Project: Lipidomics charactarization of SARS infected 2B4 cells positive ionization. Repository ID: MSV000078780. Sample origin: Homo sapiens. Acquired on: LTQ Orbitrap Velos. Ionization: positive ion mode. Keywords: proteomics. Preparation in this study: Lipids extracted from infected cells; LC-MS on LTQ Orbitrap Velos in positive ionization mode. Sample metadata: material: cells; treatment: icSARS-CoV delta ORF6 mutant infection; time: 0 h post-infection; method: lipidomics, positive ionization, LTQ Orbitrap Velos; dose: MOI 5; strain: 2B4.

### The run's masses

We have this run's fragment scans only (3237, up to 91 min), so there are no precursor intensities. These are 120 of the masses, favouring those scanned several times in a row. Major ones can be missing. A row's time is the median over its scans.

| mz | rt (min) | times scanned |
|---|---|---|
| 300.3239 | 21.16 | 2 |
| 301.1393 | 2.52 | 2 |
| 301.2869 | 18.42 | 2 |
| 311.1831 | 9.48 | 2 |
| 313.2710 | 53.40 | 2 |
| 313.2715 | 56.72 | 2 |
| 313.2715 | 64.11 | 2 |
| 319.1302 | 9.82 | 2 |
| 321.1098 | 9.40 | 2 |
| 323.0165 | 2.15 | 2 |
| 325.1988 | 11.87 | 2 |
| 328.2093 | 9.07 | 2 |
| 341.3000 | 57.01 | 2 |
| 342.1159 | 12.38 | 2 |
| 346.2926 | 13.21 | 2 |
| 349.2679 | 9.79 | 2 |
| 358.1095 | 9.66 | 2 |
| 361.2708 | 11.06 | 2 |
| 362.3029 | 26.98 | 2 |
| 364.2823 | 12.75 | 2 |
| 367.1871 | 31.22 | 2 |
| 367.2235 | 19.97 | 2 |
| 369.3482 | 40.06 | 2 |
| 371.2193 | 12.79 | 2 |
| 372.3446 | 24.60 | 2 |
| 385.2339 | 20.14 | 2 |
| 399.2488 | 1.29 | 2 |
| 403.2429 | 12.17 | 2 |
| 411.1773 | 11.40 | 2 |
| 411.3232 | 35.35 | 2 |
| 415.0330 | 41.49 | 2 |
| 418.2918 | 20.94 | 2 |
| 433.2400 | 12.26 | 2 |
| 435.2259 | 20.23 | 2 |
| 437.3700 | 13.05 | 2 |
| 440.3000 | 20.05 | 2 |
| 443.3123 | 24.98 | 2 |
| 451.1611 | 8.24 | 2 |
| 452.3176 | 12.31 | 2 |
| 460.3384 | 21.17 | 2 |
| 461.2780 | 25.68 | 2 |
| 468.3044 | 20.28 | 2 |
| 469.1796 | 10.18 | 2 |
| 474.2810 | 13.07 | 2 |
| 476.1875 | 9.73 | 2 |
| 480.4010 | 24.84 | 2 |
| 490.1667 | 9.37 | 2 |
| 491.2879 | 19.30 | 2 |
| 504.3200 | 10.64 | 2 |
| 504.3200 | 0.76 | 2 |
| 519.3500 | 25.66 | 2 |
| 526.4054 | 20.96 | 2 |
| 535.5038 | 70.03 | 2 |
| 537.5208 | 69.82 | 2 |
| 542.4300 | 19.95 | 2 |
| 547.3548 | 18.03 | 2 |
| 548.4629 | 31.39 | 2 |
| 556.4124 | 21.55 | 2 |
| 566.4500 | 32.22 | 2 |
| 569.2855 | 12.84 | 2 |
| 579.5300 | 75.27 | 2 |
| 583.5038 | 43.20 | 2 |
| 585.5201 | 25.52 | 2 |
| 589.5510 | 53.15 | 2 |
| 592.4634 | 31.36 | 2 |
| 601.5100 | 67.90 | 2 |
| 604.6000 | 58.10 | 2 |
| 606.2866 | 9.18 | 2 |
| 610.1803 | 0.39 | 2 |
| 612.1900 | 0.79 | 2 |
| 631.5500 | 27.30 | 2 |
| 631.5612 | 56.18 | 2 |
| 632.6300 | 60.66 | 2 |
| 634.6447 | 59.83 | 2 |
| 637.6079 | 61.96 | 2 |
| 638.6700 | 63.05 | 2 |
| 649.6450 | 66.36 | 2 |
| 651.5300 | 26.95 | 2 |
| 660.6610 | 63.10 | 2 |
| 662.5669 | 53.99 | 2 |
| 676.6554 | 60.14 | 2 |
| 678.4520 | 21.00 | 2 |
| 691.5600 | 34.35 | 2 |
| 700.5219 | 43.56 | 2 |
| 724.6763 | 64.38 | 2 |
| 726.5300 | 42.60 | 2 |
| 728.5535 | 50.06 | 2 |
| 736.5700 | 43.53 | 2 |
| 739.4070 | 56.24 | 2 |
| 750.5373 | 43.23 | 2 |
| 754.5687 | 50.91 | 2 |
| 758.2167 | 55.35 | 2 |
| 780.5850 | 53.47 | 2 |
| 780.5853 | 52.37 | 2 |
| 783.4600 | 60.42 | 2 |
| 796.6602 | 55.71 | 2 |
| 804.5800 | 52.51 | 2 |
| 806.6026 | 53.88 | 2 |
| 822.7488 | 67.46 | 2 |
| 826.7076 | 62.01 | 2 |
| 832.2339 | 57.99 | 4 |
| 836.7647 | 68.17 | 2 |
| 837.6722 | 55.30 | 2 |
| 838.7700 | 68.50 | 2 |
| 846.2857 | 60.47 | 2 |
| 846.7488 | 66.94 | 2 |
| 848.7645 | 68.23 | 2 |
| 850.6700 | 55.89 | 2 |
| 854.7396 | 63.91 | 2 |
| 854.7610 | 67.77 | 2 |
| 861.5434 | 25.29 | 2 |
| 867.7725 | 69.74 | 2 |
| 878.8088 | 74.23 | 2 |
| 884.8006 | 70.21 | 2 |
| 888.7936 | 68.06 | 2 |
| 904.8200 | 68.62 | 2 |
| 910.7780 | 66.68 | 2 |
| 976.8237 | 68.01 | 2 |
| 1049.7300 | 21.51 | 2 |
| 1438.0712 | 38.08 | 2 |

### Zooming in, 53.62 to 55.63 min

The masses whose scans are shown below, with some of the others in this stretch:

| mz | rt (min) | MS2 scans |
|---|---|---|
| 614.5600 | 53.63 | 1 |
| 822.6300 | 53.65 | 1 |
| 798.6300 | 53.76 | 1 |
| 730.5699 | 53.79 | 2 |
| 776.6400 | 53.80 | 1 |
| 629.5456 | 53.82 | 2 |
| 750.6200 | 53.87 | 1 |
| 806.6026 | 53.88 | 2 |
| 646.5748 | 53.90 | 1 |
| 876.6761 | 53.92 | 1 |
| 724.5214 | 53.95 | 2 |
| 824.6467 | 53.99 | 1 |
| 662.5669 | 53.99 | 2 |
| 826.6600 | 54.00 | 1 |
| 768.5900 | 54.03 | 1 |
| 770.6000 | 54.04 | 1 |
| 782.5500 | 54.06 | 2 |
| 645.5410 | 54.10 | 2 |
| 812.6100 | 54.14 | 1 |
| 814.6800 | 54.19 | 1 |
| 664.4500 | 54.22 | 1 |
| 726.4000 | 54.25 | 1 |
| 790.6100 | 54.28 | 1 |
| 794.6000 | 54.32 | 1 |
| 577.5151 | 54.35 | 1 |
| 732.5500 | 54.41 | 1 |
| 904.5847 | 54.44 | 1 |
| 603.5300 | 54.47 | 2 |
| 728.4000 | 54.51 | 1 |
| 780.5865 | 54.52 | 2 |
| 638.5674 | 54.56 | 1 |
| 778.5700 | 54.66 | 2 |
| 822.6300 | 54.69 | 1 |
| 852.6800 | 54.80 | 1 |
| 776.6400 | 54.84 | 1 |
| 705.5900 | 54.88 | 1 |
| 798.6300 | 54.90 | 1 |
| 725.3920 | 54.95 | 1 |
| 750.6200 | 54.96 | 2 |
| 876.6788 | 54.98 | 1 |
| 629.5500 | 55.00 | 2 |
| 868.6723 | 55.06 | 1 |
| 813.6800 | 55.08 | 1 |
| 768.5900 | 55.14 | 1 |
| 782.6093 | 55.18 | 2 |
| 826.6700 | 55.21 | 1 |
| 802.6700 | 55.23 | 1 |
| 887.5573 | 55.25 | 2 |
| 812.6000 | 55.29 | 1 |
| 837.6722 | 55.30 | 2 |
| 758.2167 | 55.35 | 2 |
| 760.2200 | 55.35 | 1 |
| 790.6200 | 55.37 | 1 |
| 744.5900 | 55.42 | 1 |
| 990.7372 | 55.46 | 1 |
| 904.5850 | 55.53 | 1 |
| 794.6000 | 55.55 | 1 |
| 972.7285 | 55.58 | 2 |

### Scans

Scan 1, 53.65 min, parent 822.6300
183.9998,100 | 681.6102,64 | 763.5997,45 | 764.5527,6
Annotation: Tentative composition C48H89NO7P+. A better scan would help confirm this.

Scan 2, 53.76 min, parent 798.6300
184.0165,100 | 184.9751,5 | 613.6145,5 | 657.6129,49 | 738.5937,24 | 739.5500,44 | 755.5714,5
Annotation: Tentative composition C46H89NO7P+. A better scan would help confirm this.

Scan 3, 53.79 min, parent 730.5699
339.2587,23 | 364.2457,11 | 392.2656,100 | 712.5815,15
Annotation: Tentative composition C41H81NO7P+.
Peak formulas, by exact mass:
364.2457 C21H34NO4+

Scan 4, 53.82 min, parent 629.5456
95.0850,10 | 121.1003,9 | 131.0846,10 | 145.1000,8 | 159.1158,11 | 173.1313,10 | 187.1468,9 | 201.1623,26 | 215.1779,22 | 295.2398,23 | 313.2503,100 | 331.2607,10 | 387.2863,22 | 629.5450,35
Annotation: Ion formula C41H73O4+; adduct and structure open. Likely class: Glycerolipids.
Peak formulas, by exact mass:
95.0850 C7H11+
121.1003 C9H13+
131.0846 C10H11+
145.1000 C11H13+
159.1158 C12H15+
173.1313 C13H17+
187.1468 C14H19+
201.1623 C15H21+
215.1779 C16H23+
295.2398 C22H31+
313.2503 C22H33O+
331.2607 C22H35O2+
387.2863 C25H39O3+
629.5450 C41H73O4+ (precursor)

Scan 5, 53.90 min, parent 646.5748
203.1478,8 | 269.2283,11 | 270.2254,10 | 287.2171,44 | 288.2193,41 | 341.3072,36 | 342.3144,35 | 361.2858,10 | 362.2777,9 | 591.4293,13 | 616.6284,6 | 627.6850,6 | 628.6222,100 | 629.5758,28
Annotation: Tentative composition C41H76NO4+. A better scan would help confirm this. Some main peaks are unassigned, so the spectrum may be mixed.

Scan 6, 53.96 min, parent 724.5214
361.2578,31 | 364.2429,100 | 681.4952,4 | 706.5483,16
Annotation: Tentative composition C41H75NO7P+. A better scan would help confirm this.

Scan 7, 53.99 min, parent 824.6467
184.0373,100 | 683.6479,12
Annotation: Ion C48H91NO7P+, likely [M+H]+ of C48H90NO7P; structure open. Likely class: Glycerophospholipids. A better scan would help confirm this.
Peak formulas, by exact mass:
184.0373 C11H6NO2+

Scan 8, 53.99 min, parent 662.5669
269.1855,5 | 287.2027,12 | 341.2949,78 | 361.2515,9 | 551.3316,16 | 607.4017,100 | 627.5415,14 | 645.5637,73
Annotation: Tentative composition C41H76NO5+.

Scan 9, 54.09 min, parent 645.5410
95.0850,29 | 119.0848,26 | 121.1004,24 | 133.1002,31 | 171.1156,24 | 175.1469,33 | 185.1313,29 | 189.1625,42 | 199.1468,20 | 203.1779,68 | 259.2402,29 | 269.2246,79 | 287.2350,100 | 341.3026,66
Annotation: Ion C41H73O5+, likely [M+H]+ of C41H72O5; structure open. Likely class: Glycerolipids.
Peak formulas, by exact mass:
95.0850 C7H11+
119.0848 C9H11+
121.1004 C9H13+
133.1002 C10H13+
171.1156 C13H15+
175.1469 C13H19+
185.1313 C14H17+
189.1625 C14H21+
199.1468 C15H19+
203.1779 C15H23+
259.2402 C19H31+
269.2246 C20H29+
287.2350 C20H31O+
341.3026 C21H41O3+

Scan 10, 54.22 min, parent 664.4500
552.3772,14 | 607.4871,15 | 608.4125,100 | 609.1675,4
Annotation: Tentative composition C42H64O4P+. The selected precursor is its M+1 isotope peak.

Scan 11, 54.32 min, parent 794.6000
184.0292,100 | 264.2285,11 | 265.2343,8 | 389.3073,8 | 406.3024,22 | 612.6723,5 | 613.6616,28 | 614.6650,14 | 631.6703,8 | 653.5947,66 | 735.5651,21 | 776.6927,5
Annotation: Tentative composition C46H85NO7P+.
Peak formulas, by exact mass:
613.6616 C44H85+ loss of C2NO7P
653.5947 C41H82O3P+ loss of C5H3NO4
735.5651 C44H80O6P+ loss of C2H5NO

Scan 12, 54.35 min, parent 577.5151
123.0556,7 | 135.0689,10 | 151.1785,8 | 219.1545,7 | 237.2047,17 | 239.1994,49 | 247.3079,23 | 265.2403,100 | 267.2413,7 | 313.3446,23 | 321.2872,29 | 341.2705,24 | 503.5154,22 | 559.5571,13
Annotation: Ion formula C37H69O4+; adduct and structure open. A better scan would help confirm this.

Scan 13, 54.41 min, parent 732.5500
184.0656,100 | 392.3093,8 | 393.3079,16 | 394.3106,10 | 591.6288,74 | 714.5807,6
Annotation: Tentative composition C40H79NO8P+. A better scan would help confirm this.

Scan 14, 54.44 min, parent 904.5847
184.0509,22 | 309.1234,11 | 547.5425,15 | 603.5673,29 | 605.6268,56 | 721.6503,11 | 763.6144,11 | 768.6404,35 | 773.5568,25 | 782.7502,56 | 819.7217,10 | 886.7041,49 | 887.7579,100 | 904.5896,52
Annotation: Tentative composition C47H87NO13P+.

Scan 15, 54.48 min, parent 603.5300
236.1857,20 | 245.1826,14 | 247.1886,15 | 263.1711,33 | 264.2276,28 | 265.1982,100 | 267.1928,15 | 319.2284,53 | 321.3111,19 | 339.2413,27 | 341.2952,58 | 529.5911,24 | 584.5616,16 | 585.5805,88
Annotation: Ion formula C39H71O4+; adduct and structure open. A better scan would help confirm this. Some main peaks are unassigned, so the spectrum may be mixed.

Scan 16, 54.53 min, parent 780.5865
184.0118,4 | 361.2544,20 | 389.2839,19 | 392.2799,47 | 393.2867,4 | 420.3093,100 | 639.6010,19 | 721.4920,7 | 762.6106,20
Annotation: Tentative composition C45H83NO7P+.
Peak formulas, by exact mass:
420.3093 C25H42NO4+
639.6010 C44H79O2+ loss of CH4NO5P

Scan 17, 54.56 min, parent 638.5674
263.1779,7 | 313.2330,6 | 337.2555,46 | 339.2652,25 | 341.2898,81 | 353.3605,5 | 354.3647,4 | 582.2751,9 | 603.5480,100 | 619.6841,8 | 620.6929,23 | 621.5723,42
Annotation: Ion formula C39H76NO5+; adduct and structure open. A better scan would help confirm this.

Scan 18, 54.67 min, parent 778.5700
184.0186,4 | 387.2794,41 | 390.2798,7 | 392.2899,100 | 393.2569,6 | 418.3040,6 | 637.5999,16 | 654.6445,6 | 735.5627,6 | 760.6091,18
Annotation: Ion formula C45H81NO7P+; adduct and structure open. Likely class: Glycerophospholipids. A better scan would help confirm this.
Peak formulas, by exact mass:
392.2899 C20H43NO4P+
418.3040 C22H45NO4P+
735.5627 C44H80O6P+ loss of HNCO

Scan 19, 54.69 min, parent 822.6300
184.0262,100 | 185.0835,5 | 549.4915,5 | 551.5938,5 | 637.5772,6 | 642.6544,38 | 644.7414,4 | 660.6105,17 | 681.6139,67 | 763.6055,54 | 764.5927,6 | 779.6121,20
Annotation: Ion C48H89NO7P+, likely [M+H]+ of C48H88NO7P; structure open.
Peak formulas, by exact mass:
184.0262 C8H9O3P+•
681.6139 C46H81O3+ loss of C2H8NO4P
764.5927 C45H83NO6P+ loss of C3H6O
779.6121 C46H86NO6P+•

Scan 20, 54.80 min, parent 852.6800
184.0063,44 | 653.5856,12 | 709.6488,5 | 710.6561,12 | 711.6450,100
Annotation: Tentative composition C50H95NO7P+. A better scan would help confirm this.

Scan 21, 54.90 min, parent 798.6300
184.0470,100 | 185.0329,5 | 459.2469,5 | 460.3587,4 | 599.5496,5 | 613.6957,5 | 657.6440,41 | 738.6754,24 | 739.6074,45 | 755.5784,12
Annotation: Tentative composition C46H89NO7P+. A better scan would help confirm this.

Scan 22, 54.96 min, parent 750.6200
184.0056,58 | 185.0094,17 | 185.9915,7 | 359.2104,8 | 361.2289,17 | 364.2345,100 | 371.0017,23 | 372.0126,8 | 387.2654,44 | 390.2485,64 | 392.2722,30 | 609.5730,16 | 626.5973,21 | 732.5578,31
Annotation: Tentative composition C45H84NO7+. A better scan would help confirm this.

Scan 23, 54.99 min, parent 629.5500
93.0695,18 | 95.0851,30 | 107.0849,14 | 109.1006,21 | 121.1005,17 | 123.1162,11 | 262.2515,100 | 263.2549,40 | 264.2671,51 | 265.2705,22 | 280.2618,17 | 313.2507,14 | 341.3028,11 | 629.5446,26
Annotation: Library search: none. No formula scored well. Fragments with one fitting formula: 123.1162 C9H15+, 121.1005 C9H13+, 109.1006 C8H13+, 107.0849 C8H11+, 95.0851 C7H11+, 93.0695 C7H9+.

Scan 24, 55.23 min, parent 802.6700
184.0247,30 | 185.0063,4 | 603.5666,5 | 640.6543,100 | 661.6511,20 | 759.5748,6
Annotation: Tentative composition C46H92NO9+.
Peak formulas, by exact mass:
185.0063 C7H5O6+
640.6543 C41H86NO3+ loss of C5H6O6

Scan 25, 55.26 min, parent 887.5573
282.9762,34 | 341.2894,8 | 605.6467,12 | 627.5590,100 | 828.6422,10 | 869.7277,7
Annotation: Ion C45H85NaO13P+, likely [M+Na]+ of C45H85O13P; structure open. Likely class: Glycerophospholipids. A better scan would help confirm this.

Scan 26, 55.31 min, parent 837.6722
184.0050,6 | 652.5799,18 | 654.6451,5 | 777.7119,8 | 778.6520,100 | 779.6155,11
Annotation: Likely the lipid SM 42:1;O2 (C47H95N2O6P, [M+Na]+). A better scan would help confirm this.
Peak formulas, by exact mass:
654.6451 C43H85NNaO+ loss of C4H10NO5P

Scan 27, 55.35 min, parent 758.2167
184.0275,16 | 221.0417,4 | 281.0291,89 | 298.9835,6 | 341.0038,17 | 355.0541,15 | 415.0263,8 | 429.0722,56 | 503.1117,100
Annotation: Reads as siloxane background ion. A better scan would help confirm this.

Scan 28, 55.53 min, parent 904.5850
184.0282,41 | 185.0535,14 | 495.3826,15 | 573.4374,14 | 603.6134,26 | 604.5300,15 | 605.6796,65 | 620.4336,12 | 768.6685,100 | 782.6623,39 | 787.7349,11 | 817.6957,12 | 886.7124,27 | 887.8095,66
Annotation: Tentative composition C47H87NO13P+.

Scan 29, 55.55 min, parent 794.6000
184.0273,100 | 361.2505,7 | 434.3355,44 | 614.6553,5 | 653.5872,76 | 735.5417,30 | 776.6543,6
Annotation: Tentative composition C46H85NO7P+.
Peak formulas, by exact mass:
184.0273 C8H9O3P+•
361.2505 C26H33O+
434.3355 C23H49NO4P+
614.6553 C43H84N+ loss of C3HO7P

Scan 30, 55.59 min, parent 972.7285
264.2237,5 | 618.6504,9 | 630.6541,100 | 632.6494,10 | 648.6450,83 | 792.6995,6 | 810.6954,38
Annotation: Ion formula C54H102NO13+; adduct and structure open. A better scan would help confirm this.

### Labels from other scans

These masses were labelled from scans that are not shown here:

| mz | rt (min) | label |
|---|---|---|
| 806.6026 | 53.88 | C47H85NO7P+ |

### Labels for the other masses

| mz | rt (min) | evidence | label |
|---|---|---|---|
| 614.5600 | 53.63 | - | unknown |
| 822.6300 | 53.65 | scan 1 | tentatively C48H89NO7P+ |
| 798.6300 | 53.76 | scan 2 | tentatively C46H89NO7P+ |
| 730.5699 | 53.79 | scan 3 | tentatively C41H81NO7P+ |
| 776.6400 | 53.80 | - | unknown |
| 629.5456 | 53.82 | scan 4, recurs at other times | C41H73O4+ (perhaps background, or a peak's tail) |
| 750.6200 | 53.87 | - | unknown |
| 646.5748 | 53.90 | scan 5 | tentatively C41H76NO4+ (the spectrum may be mixed) |
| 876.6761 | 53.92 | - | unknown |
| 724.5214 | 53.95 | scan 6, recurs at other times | tentatively C41H75NO7P+ (perhaps background, or a peak's tail) |
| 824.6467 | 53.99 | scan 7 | probably C48H90NO7P [M+H]+ |
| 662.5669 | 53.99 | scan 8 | tentatively C41H76NO5+ |
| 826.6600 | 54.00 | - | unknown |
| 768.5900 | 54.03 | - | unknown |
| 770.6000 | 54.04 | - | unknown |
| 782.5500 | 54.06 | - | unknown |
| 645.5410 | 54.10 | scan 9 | probably C41H72O5 [M+H]+ |
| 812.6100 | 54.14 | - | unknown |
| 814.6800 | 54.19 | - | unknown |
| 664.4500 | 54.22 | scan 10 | perhaps an isotope peak of C42H64O4P+ |
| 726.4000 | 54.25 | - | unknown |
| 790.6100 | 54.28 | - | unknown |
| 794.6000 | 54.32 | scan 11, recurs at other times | tentatively C46H85NO7P+ (perhaps background, or a peak's tail) |
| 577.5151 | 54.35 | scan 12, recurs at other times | probably C37H69O4+ (perhaps background, or a peak's tail) |
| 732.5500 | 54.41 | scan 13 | tentatively C40H79NO8P+ |
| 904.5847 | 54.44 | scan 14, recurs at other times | tentatively C47H87NO13P+ (perhaps background, or a peak's tail) |
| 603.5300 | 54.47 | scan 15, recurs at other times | probably C39H71O4+ (the spectrum may be mixed) (perhaps background, or a peak's tail) |
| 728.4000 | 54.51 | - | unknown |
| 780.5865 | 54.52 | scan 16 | tentatively C45H83NO7P+ |
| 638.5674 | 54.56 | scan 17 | probably C39H76NO5+ |
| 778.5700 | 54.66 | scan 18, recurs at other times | probably C45H81NO7P+ (perhaps background, or a peak's tail) |
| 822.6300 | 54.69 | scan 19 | probably C48H88NO7P [M+H]+ |
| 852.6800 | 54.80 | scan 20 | tentatively C50H95NO7P+ |
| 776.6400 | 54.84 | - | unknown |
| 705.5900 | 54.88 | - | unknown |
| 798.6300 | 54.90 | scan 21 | tentatively C46H89NO7P+ |
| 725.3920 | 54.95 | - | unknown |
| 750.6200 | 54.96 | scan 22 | tentatively C45H84NO7+ |
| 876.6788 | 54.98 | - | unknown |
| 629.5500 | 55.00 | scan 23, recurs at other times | unknown (perhaps background, or a peak's tail) |
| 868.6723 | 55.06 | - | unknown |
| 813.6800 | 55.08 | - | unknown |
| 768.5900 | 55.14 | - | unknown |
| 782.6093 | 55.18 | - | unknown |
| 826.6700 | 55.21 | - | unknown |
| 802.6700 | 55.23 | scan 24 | tentatively C46H92NO9+ |
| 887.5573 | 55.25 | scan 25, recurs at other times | probably C45H85O13P [M+Na]+ (perhaps background, or a peak's tail) |
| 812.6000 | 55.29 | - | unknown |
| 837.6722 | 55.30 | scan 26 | likely SM 42:1;O2, C47H95N2O6P [M+Na]+ |
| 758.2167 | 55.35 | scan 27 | probably a siloxane background ion |
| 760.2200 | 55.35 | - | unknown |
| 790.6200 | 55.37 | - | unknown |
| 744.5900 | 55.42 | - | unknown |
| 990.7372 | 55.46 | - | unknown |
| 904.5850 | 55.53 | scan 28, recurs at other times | tentatively C47H87NO13P+ (perhaps background, or a peak's tail) |
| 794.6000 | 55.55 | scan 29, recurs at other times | tentatively C46H85NO7P+ (perhaps background, or a peak's tail) |
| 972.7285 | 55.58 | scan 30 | probably C54H102NO13+ |